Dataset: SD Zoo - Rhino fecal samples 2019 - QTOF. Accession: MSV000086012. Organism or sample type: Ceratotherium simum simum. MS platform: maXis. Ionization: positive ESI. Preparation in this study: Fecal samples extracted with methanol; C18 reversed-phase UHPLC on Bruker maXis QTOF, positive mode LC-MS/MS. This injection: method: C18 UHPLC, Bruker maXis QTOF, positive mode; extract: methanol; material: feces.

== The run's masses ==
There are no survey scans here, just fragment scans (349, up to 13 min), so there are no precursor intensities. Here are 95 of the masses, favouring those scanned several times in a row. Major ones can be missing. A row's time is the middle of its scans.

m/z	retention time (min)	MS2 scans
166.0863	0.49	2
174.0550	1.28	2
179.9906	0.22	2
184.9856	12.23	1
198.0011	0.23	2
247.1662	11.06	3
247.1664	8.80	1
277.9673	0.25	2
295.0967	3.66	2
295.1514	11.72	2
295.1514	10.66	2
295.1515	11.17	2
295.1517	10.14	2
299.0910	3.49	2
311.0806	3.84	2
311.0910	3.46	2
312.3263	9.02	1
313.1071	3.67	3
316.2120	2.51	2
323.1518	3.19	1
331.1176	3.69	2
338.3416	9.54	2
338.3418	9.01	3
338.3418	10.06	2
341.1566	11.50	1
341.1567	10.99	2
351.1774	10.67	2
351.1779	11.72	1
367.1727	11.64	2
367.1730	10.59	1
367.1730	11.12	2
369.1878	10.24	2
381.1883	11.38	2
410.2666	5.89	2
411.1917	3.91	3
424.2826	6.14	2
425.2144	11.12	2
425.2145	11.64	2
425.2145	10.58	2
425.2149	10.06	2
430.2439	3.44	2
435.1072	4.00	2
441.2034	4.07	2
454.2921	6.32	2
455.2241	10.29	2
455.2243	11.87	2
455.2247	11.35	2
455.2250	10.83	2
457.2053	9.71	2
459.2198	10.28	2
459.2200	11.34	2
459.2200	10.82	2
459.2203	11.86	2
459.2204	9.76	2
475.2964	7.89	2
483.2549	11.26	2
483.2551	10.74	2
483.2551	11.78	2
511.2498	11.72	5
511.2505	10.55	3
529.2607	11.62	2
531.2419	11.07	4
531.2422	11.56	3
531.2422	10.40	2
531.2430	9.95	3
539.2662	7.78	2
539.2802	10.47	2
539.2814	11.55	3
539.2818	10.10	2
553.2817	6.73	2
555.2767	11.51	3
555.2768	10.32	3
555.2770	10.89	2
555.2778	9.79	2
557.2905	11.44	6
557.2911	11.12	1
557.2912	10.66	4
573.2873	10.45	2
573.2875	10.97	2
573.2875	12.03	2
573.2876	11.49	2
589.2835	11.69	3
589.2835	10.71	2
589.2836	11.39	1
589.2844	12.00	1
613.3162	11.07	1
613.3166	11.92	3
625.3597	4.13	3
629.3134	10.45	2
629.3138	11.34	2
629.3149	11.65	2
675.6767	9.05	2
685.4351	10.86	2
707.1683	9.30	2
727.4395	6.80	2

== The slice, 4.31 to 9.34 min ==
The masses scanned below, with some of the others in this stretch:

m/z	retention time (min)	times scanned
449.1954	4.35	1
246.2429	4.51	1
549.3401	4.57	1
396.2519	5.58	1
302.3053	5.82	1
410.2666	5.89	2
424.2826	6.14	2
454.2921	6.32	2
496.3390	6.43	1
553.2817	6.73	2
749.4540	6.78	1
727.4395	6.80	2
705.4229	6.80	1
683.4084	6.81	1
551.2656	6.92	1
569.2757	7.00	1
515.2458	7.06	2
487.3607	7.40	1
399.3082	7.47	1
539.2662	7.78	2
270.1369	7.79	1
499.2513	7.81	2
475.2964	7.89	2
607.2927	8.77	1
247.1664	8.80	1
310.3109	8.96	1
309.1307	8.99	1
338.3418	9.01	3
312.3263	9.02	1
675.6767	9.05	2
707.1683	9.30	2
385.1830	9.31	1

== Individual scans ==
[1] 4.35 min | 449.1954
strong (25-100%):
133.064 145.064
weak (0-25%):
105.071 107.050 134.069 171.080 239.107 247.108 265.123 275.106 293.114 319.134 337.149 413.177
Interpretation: Likely formula C27H28O6 ([M+H]+, ion C27H29O6+). (p = 0.87).
Annotated peaks: m/z 413.177 C27H25O4+ (loss of 2 H2O); m/z 319.134 C21H19O3+; m/z 275.106 C19H15O2+; m/z 265.123 C18H17O2+; m/z 239.107 C16H15O2+; m/z 171.080 C12H11O+; m/z 145.064 C10H9O+; m/z 133.064 C9H9O+; m/z 107.050 C7H7O+; m/z 105.071 C8H9+

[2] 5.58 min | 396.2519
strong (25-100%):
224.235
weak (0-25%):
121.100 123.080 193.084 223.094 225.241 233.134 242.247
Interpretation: Ion formula probably C18H39NO6P+. A better scan would help confirm this.

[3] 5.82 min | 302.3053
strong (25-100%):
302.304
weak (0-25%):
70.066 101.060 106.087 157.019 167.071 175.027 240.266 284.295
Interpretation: Likely formula C18H39NO2 ([M+H]+, ion C18H40NO2+). (p = 0.84).
Annotated peaks: m/z 302.304 C18H40NO2+ precursor; m/z 284.295 C18H38NO+ (loss of H2O); m/z 106.087 C4H12NO2+; m/z 101.060 C5H9O2+; m/z 70.066 C4H8N+
Chance of each structure for C18H39NO2 [M+H]+: 2,2'-(Tetradecylimino)diethanol, CCCCCCCCCCCCCCN(CCO)CCO 0.14; something else 0.86

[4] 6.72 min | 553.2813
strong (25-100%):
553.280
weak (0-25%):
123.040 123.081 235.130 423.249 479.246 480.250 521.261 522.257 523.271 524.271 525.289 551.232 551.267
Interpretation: Ion formula probably C30H42NaO8+. A better scan would help confirm this.

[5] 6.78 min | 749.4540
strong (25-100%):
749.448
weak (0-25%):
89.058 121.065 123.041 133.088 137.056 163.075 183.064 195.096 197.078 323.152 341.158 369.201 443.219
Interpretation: Ion formula probably C34H69O17+. A better scan would help confirm this.

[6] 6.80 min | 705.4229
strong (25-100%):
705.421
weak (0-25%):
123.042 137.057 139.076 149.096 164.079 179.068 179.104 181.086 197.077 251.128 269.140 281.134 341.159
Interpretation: Ion formula probably C32H65O16+. A better scan would help confirm this.

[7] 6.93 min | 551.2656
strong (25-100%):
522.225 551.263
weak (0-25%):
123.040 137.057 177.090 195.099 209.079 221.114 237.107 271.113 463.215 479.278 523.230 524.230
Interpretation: Ion formula probably C33H35N4O4+. (p = 0.73). Likely class: Tetrapyrroles and derivatives. A better scan would help confirm this.
Annotated peaks: m/z 551.263 C33H35N4O4+ precursor; m/z 479.278 C31H35N4O+ (loss of C2O3); m/z 463.215 C29H27N4O2+ (loss of C4H8O2); m/z 271.113 C20H15O+
Chance of each structure for C33H34N4O4 [M+H]+: CCCC1=C(C)c2cc3nc(cc4[nH]c(cc5[nH]c6c(c1n2)C(=O)OC(=O)c6c5C)C(CC)C4C)C(C(C)=O)=C3C 0.12; CCC1=C(C)C2=NC1=CC1=NC3=C(C(=O)OC(=O)C3=C1C)C1=NC(=CC3=NC(=C2)C(CC)=C3C)C(C)C1CCCO (in silico) 0.03; something else 0.85

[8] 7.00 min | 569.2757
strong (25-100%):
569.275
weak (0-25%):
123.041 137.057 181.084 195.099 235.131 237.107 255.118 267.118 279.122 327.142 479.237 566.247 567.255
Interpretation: Ion formula probably C33H37N4O5+. A better scan would help confirm this. (p = 0.69).
Annotated peaks: m/z 569.275 C33H37N4O5+ precursor; m/z 479.237 C31H31N2O3+ (loss of C2H6N2O2)

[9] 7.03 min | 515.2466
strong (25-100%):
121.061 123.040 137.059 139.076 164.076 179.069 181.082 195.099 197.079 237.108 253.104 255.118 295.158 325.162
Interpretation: Ion formula probably C23H40NaO11+. A better scan would help confirm this. (p = 0.71).
Annotated peaks: m/z 325.162 C15H26NaO6+; m/z 253.104 C11H18NaO5+; m/z 139.076 C8H11O2+

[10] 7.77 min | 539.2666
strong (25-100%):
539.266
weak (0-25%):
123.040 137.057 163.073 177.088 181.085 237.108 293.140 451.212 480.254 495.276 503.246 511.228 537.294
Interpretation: Precursor loses 2 H2O to 503.246, CO2 to 495.276. No formula scored well. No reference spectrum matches.

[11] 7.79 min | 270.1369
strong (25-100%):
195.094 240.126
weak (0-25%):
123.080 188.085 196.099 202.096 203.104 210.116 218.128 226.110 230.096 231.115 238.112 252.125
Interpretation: Precursor loses H2O to 252.125, CH2O to 240.126. Candidate ion formulas, none certain: C13H21ClN3O+, score 0.57. If right, neutral C13H20ClN3O, [M+H]+. If C13H21ClN3O+: fragments: 252.125 C13H19ClN3+, 240.126 C12H19ClN3+, 238.112 C12H17ClN3+, 226.110 C11H17ClN3+, 188.085 C9H15ClNO+, 123.080 C8H11O+. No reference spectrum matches.

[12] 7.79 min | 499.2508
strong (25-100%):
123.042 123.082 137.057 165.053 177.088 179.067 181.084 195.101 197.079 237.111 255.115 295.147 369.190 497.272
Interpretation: Low-mass fragments fit 123.082 C8H11O+. No formula scored well. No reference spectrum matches.

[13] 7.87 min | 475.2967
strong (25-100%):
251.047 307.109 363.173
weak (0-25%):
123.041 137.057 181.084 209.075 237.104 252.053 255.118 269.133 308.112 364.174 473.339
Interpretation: Likely formula C28H43O4P ([M+H]+, ion C28H44O4P+). (p = 0.86).
Annotated peaks: m/z 363.173 C20H28O4P+; m/z 307.109 C16H20O4P+
Chance of each structure for C28H43O4P [M+H]+: bis(2,4-ditert-butylphenyl) hydrogen phosphate, CC(C)(C)c1ccc(OP(=O)(O)Oc2ccc(C(C)(C)C)cc2C(C)(C)C)c(C(C)(C)C)c1 0.44; bis(2,6-ditert-butylphenyl) hydrogen phosphate, CC(C)(C)c1cccc(C(C)(C)C)c1OP(=O)(O)Oc1c(C(C)(C)C)cccc1C(C)(C)C 0.07; bis(4-tert-butylphenyl) 2-ethylhexyl phosphate, CCCCC(CC)COP(=O)(Oc1ccc(C(C)(C)C)cc1)Oc1ccc(C(C)(C)C)cc1 0.04; CC(C)(C)CC(C)(C)c1ccc(OP(=O)(O)Oc2ccc(C(C)(C)CC(C)(C)C)cc2)cc1 0.03; something else 0.42

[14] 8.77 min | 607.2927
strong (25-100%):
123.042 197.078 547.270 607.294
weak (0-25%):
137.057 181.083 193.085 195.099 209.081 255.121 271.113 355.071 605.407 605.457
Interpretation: Ion formula probably C36H39N4O5+. A better scan would help confirm this. (p = 0.78).
Annotated peaks: m/z 607.294 C36H39N4O5+ precursor; m/z 547.270 C34H35N4O3+ (loss of C2H4O2); m/z 355.071 C21H11N2O4+; m/z 271.113 C20H15O+

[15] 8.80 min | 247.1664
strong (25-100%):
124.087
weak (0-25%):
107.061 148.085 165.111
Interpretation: Ion formula probably C12H19N6+. (p = 0.74).
Annotated peaks: m/z 124.087 C6H10N3+; m/z 107.061 C6H7N2+

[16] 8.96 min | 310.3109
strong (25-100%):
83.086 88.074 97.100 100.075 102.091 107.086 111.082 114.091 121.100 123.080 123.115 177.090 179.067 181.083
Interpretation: Ion formula probably C20H40NO+. A better scan would help confirm this.

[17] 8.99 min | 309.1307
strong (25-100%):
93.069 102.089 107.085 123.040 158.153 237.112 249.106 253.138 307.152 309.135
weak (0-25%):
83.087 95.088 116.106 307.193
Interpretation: Low-mass fragments fit 83.087 C6H11+. No formula scored well. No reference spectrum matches.

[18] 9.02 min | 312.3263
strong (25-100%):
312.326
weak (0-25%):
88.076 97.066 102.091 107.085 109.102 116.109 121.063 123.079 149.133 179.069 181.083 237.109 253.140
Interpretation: Ion formula probably C20H42NO+.

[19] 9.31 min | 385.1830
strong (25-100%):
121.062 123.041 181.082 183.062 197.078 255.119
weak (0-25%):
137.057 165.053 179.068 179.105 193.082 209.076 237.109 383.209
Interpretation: Ion formula probably C17H30NaO8+. (p = 0.60)

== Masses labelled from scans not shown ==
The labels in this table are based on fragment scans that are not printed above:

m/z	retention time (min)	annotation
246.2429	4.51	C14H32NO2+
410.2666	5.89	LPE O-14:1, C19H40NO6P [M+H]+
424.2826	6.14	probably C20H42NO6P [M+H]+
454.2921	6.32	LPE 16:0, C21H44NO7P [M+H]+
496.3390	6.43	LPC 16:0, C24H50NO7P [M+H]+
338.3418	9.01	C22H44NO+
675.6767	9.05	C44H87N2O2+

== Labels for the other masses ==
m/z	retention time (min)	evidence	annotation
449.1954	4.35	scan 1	probably C27H28O6 [M+H]+
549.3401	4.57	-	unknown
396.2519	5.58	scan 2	tentatively C18H39NO6P+
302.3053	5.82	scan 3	probably C18H39NO2 [M+H]+
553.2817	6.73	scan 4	tentatively C30H42NaO8+
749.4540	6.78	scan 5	tentatively C34H69O17+
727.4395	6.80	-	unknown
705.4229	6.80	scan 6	tentatively C32H65O16+
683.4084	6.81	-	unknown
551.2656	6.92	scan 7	tentatively C33H35N4O4+
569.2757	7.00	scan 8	tentatively C33H37N4O5+
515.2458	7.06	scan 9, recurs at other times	tentatively C23H40NaO11+ (perhaps background, or a peak's tail)
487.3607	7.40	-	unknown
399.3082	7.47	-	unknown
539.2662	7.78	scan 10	unknown
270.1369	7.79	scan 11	unknown
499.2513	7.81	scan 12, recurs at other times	unknown (perhaps background, or a peak's tail)
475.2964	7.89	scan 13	probably C28H43O4P [M+H]+
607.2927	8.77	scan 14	tentatively C36H39N4O5+
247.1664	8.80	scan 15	tentatively C12H19N6+
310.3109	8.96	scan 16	tentatively C20H40NO+
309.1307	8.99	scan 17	unknown
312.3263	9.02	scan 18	tentatively C20H42NO+
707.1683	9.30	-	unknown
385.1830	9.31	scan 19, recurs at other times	tentatively C17H30NaO8+ (perhaps background, or a peak's tail)